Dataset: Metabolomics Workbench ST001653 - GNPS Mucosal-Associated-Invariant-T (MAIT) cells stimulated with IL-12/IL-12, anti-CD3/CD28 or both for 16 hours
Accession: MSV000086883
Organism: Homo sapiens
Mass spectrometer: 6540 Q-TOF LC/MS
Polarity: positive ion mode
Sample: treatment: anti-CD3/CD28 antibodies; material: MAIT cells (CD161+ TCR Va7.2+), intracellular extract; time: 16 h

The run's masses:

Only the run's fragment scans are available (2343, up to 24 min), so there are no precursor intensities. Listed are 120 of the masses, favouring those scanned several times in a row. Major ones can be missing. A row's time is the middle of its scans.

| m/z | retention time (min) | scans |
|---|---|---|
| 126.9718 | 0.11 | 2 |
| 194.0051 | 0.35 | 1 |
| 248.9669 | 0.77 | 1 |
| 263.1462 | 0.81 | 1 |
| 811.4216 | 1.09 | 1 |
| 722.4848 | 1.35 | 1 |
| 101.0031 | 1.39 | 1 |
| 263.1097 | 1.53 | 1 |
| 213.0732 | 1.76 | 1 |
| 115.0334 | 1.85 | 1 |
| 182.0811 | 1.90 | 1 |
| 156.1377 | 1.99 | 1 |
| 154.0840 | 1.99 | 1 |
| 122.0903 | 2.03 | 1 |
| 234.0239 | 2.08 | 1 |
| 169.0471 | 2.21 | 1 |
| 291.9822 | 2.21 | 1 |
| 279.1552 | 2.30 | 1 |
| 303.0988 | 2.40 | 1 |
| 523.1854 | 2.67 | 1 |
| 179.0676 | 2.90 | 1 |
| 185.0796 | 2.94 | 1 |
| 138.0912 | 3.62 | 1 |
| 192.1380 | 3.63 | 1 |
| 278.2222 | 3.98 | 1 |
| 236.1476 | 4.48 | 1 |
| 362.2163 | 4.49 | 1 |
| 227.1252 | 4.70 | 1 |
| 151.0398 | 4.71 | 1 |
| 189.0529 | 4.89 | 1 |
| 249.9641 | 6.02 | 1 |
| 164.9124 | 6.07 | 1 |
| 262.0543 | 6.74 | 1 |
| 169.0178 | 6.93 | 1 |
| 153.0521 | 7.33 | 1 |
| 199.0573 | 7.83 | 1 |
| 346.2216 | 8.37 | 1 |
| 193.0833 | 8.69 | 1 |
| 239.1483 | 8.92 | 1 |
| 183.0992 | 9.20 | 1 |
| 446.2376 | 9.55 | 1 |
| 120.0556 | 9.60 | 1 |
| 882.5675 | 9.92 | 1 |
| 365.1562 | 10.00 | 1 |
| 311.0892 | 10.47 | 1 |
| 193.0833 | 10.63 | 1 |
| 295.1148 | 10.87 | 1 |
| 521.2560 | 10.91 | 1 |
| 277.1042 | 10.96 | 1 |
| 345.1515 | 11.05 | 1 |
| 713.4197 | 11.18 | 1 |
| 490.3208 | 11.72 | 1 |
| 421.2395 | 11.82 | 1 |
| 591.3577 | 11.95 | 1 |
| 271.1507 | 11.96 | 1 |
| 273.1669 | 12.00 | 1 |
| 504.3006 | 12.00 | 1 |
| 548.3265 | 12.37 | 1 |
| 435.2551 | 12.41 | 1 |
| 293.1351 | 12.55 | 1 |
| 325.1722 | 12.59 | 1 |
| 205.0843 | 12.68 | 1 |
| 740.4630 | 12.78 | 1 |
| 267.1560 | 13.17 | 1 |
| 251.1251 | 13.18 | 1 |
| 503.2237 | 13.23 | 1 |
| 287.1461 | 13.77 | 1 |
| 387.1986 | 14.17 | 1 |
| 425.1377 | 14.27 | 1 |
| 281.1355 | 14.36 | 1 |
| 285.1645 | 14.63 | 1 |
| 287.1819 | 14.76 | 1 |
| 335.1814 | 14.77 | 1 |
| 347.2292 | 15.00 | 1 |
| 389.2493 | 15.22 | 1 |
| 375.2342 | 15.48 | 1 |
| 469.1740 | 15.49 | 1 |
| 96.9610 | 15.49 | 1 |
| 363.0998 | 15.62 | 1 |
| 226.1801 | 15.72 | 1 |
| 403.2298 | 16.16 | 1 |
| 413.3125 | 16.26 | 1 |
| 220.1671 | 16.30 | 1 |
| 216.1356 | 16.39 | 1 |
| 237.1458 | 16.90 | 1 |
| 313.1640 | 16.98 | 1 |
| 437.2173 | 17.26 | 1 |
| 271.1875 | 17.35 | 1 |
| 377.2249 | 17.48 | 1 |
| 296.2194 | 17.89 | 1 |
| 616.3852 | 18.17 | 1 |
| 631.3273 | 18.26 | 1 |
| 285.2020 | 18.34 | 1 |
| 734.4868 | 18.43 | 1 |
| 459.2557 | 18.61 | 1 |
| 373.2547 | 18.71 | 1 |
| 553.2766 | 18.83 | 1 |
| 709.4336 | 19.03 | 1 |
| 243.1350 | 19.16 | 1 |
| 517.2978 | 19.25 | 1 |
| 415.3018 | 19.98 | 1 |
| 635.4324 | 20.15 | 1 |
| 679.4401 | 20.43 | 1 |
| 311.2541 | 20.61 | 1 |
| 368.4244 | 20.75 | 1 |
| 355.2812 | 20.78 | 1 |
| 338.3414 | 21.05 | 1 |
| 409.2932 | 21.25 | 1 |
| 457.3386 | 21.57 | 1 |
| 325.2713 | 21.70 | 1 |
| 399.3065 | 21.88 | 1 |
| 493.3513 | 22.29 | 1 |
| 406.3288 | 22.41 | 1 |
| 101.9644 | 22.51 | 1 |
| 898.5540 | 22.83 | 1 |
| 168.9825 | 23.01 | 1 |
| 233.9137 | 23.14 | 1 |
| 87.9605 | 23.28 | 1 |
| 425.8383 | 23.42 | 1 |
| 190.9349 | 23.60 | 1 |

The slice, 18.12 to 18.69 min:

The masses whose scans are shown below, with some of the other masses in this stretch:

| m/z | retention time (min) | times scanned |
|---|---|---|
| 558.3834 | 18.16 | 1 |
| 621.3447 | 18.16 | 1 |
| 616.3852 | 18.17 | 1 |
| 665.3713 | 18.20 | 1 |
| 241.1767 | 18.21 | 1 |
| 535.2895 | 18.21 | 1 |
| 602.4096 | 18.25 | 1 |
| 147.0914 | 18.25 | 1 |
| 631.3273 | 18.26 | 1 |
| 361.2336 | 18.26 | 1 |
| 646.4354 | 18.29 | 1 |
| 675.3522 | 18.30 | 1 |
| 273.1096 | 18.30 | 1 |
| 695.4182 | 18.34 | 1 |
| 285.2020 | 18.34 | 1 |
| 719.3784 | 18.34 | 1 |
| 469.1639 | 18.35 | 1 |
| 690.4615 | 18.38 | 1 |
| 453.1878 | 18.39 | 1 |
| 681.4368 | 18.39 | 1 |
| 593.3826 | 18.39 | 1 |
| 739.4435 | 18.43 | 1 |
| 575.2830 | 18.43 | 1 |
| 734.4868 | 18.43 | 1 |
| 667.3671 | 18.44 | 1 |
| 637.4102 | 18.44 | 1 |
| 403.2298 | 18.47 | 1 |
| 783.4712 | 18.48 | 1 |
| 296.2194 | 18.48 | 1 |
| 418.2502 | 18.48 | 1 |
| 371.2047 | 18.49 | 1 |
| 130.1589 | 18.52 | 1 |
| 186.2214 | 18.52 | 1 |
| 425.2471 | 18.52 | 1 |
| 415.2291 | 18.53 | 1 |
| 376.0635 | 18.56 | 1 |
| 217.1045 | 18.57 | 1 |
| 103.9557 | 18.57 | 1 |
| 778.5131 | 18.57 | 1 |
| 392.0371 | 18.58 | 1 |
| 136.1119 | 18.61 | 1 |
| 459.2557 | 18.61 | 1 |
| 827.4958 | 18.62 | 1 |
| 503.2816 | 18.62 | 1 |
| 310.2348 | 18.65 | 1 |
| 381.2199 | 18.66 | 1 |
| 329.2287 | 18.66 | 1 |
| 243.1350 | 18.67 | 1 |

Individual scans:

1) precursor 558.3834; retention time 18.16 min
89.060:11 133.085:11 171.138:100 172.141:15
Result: [M+NH4]+ of C26H52O11, probably CCCCCCCC(=O)OCCOCCOCCOCCOCCOCCOCCOCCOCCO. Likely class: Fatty Acyls.
Annotated peaks: 89.060: C4H9O2+ (piece *CCOCCO); 133.085: C6H13O3+ (piece *CCOCCOCCO); 171.138: C10H19O2+ (piece *CCOC(=O)CCCCCCC)
Structure candidates for C26H52O11 [M+NH4]+, most likely first: 74% CCCCCCCC(=O)OCCOCCOCCOCCOCCOCCOCCOCCOCCO; 5% CCCCC(CC)C(=O)OCCOCCOCCOCCOCCOCCOCCOCCOCCO; 21% something else

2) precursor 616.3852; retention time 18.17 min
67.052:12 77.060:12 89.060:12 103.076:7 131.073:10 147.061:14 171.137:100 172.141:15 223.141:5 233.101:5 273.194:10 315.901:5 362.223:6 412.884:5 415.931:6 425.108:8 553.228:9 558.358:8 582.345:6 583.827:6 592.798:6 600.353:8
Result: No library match. No confident formula. By mass alone: 103.076 C5H11O2+, 77.060 C3H9O2+.

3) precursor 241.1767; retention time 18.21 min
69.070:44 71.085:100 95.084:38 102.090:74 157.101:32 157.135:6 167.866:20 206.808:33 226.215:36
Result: Best ion formula, uncertain: C12H26NaO3+. Some main peaks are unassigned, so the spectrum may be mixed.

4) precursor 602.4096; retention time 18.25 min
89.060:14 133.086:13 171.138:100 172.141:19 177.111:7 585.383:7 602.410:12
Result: Tentatively CCCCCCCC(=O)OCCOCCOCCOCCOCCOCCOCCOCCOCCOCCO (C28H56O12, [M+NH4]+).
Annotated peaks: 89.060: C4H9O2+; 133.086: C6H13O3+; 171.138: C10H19O2+; 177.111: C8H17O4+; 585.383: C28H57O12+ loss of NH3; 602.410: C28H60NO12+ (precursor)
Structure candidates for C28H56O12 [M+NH4]+, most likely first: 58% CCCCCCCC(=O)OCCOCCOCCOCCOCCOCCOCCOCCOCCOCCO; 19% CCCCC(CC)C(=O)OCCOCCOCCOCCOCCOCCOCCOCCOCCOCCO; 23% something else

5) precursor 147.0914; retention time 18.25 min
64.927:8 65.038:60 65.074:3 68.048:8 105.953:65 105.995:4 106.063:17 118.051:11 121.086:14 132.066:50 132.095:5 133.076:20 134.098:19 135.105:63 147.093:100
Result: Likely formula C9H10N2 ([M+H]+, ion C9H11N2+). Some main peaks are unassigned, so the spectrum may be mixed.

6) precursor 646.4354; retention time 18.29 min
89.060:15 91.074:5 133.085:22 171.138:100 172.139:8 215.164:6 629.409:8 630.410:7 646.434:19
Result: [M+NH4]+ of C30H60O13, probably CCCCCCCC(=O)OCCOCCOCCOCCOCCOCCOCCOCCOCCOCCOCCO. Likely class: Fatty Acyls.
Annotated peaks: 89.060: C4H9O2+ (piece *CCOCCO); 91.074: C4H11O2+ (piece *CCOCCO); 133.085: C6H13O3+ (piece *CCOCCOCCO); 171.138: C10H19O2+ (piece *CCOC(=O)CCCCCCC); 215.164: C12H23O3+ (piece *CCOCCOC(=O)CCCCCCC); 629.409: C30H61O13+ loss of NH3; 646.434: C30H64NO13+ (precursor)
Structure candidates for C30H60O13 [M+NH4]+, most likely first: 71% CCCCCCCC(=O)OCCOCCOCCOCCOCCOCCOCCOCCOCCOCCOCCO; 7% CCCCC(CC)C(=O)OCCOCCOCCOCCOCCOCCOCCOCCOCCOCCOCCO; 22% something else

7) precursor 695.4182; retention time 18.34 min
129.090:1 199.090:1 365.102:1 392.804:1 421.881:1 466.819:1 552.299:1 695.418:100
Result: Composition C32H64NaO14+; not identified further. This ion alone may not settle the call.

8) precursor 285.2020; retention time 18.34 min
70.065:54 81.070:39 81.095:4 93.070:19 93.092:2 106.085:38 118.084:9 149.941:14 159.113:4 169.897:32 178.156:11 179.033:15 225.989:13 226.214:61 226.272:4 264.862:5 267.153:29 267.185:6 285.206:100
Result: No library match. No confident formula. By mass alone: 106.085 C4H12NO2+, 81.070 C6H9+, 70.065 C4H8N+. Commonly read as 70.065 (proline immonium), though other structures fit.

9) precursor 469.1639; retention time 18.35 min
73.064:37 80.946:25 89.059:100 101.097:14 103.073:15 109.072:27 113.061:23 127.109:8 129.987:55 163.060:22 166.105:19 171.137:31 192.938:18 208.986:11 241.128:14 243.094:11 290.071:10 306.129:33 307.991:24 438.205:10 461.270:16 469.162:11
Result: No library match. No confident formula. By mass alone: 101.097 C6H13O+, 89.059 C4H9O2+. Commonly read as 89.059 (polyethylene glycol unit), though other structures fit.

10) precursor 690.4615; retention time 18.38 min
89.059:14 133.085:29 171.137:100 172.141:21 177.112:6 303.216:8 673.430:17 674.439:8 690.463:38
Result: [M+NH4]+ of C32H64O14, probably CCCCCCCC(=O)OCCOCCOCCOCCOCCOCCOCCOCCOCCOCCOCCOCCO. Likely class: Fatty Acyls.
Annotated peaks: 89.059: C4H9O2+ (piece *CCOCCO); 133.085: C6H13O3+ (piece *CCOCCOCCO); 171.137: C10H19O2+ (piece *CCOC(=O)CCCCCCC); 177.112: C8H17O4+ (piece *CCOCCOCCOCCO); 303.216: C16H31O5+ (piece *CCOCCOCCOCCOC(=O)CCCCCCC); 690.463: C32H68NO14+ (precursor)
Structure candidates for C32H64O14 [M+NH4]+, most likely first: 75% CCCCCCCC(=O)OCCOCCOCCOCCOCCOCCOCCOCCOCCOCCOCCOCCO; 25% something else

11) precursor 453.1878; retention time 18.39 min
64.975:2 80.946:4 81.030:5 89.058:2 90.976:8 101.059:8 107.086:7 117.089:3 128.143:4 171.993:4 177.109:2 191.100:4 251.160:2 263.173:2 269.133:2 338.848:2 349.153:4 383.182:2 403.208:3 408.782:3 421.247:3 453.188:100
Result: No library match. No confident formula. By mass alone: 128.143 C8H18N+, 107.086 C8H11+.

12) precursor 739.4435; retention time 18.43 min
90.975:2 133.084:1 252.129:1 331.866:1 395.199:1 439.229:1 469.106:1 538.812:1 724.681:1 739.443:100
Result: Best ion formula, uncertain: C34H68NaO15+. This ion alone may not settle the call.

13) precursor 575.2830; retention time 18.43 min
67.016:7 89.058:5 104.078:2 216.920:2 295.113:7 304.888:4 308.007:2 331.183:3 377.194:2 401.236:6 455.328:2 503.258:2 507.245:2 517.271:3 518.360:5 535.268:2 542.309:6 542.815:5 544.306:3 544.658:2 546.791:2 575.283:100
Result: Best ion formula, uncertain: C29H44NaO10+.

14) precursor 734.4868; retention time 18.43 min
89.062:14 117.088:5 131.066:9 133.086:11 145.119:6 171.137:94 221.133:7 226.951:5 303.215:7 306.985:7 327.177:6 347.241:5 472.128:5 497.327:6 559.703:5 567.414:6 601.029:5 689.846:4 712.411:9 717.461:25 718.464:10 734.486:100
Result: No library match. No confident formula. Mass differences fit NH3 to 717.461. By mass alone: 133.086 C6H13O3+.

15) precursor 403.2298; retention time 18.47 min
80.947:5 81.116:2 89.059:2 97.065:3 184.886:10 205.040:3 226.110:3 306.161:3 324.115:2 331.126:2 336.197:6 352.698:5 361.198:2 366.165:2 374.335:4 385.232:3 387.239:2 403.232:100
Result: Composition C24H35O3S+; not identified further.

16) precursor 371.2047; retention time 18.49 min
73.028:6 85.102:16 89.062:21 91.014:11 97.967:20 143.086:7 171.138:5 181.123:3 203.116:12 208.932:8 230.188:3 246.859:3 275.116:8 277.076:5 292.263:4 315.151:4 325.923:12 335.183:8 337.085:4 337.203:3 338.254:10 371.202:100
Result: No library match. No confident formula. Mass differences fit 2 H2O to 335.183. By mass alone: 171.138 C10H19O2+, 143.086 C11H11+, 85.102 C6H13+, 73.028 C3H5O2+.

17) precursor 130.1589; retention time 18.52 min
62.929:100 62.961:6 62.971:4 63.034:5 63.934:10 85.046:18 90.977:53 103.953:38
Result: Best ion formula, uncertain: C8H20N+. Some main peaks are unassigned, so the spectrum may be mixed.

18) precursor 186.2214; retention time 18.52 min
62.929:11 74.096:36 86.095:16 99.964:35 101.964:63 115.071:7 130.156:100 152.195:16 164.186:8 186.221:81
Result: Composition C12H28N+; not identified further. A better scan would help confirm this. Some main peaks are unassigned, so the spectrum may be mixed.

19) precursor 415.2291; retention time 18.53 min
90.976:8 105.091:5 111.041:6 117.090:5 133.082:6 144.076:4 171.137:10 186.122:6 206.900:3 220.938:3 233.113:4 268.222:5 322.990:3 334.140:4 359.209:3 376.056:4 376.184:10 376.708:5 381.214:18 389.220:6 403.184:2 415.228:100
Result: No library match. No confident formula. By mass alone: 144.076 C5H10N3O2+, 105.091 C5H13O2+.

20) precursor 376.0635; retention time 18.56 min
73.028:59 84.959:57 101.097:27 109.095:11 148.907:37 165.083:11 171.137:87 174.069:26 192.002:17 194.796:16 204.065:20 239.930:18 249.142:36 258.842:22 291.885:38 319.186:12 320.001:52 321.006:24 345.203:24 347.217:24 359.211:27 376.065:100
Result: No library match. No confident formula. Mass differences fit C4H8 to 320.001. By mass alone: 101.097 C6H13O+, 73.028 C3H5O2+.

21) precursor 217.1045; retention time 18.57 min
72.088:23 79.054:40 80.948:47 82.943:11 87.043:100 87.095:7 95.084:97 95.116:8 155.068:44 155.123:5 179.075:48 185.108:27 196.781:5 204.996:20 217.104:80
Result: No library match. No confident formula. By mass alone: 87.043 C4H7O2+, 79.054 C6H7+.

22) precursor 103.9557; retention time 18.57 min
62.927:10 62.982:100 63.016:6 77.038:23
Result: Likely inorganic or metal-containing ion.

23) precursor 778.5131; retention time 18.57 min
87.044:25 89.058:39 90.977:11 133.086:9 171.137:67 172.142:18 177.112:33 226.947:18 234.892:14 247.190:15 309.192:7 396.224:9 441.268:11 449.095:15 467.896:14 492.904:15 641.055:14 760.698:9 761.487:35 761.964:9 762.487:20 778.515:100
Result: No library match. No confident formula. Mass differences fit NH3 to 761.487. By mass alone: 87.044 C4H7O2+.

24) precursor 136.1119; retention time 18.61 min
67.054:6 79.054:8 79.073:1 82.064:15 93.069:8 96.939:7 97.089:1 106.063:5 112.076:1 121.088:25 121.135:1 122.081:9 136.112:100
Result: Composition C9H14N+; not identified further. A better scan would help confirm this.
Annotated peaks: 67.054: C5H7+ loss of C4H7N; 79.054: C6H7+ loss of C3H7N; 93.069: C7H9+ loss of C2H5N; 121.088: C8H11N+•; 136.112: C9H14N+ (precursor)

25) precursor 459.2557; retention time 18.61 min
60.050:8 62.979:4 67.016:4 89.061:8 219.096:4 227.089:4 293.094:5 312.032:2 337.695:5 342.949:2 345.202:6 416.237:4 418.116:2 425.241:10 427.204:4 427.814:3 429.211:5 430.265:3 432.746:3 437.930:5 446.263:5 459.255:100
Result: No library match. No confident formula.

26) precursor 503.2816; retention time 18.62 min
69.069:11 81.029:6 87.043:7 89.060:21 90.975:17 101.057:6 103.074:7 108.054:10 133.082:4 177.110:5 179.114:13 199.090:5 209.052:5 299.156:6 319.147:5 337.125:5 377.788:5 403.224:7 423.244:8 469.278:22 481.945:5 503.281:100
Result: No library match. No confident formula. By mass alone: 108.054 C5H6N3+, 89.060 C4H9O2+, 87.043 C4H7O2+, 69.069 C5H9+. Commonly read as 89.060 (polyethylene glycol unit), though other structures fit.

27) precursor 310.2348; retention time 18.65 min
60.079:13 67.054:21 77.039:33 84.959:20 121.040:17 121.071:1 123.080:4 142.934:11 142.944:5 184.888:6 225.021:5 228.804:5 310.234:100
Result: Composition C16H33NNaO3+; not identified further. This ion alone may not settle the call.

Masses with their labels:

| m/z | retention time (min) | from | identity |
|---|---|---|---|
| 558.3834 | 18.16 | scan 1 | likely CCCCCCCC(=O)OCCOCCOCCOCCOCCOCCOCCOCCOCCO, C26H52O11 [M+NH4]+, usually a lab contaminant |
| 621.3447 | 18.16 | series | likely a PEG-type polymer or detergent, in a series 44.026 Da apart in neutral mass |
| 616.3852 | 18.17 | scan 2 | not assigned |
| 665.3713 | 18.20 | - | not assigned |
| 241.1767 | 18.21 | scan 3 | tentatively C12H26NaO3+ (the spectrum may be mixed) |
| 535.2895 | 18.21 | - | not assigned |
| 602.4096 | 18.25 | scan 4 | tentatively CCCCCCCC(=O)OCCOCCOCCOCCOCCOCCOCCOCCOCCOCCO, C28H56O12 [M+NH4]+, usually a lab contaminant |
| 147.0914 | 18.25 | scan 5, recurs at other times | probably C9H10N2 [M+H]+ (the spectrum may be mixed) (perhaps background, or a peak's tail) |
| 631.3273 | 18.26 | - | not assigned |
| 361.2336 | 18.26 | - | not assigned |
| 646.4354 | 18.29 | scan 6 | likely CCCCCCCC(=O)OCCOCCOCCOCCOCCOCCOCCOCCOCCOCCOCCO, C30H60O13 [M+NH4]+, usually a lab contaminant |
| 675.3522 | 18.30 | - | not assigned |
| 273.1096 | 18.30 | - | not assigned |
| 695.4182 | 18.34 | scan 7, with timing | probably [M+Na]+ of the molecule that gives 690.4615 (C32H64O14), usually a lab contaminant |
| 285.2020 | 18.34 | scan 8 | not assigned |
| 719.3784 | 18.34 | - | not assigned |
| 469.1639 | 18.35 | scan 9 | not assigned |
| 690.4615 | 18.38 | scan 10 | likely CCCCCCCC(=O)OCCOCCOCCOCCOCCOCCOCCOCCOCCOCCOCCOCCO, C32H64O14 [M+NH4]+, usually a lab contaminant |
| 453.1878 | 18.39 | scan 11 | not assigned |
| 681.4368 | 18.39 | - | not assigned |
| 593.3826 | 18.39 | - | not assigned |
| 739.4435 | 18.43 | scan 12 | tentatively C34H68NaO15+ |
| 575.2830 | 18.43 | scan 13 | tentatively C29H44NaO10+ |
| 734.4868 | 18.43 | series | likely a PEG-type polymer or detergent, in a series 44.026 Da apart in neutral mass |
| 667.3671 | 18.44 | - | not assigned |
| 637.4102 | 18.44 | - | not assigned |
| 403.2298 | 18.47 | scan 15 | probably C24H35O3S+ |
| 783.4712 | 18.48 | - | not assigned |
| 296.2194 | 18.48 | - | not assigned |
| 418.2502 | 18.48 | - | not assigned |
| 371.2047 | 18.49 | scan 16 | not assigned |
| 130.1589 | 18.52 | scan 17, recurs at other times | tentatively C8H20N+ (the spectrum may be mixed) (perhaps background, or a peak's tail) |
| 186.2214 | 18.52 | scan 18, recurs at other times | probably C12H28N+ (the spectrum may be mixed) (perhaps background, or a peak's tail) |
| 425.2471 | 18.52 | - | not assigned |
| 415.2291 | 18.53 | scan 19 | not assigned |
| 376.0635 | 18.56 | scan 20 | not assigned |
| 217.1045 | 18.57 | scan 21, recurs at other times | not assigned (perhaps background, or a peak's tail) |
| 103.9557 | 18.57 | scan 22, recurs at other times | probably an inorganic or metal-containing ion (perhaps background, or a peak's tail) |
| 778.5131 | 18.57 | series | likely a PEG-type polymer or detergent, in a series 44.026 Da apart in neutral mass |
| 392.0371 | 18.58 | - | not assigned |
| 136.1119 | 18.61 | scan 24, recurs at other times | probably C9H14N+ (perhaps background, or a peak's tail) |
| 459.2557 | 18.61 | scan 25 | not assigned |
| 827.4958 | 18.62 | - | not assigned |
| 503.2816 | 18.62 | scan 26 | not assigned |
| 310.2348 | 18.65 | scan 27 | probably C16H33NNaO3+ |
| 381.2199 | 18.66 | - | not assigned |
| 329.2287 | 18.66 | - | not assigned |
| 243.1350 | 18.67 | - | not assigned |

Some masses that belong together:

- At 18.38 min, 2 masses probably come from one molecule, likely CCCCCCCC(=O)OCCOCCOCCOCCOCCOCCOCCOCCOCCOCCOCCOCCO (C32H64O14), usually a lab contaminant: 690.4615 [M+NH4]+ and 695.4182 [M+Na]+.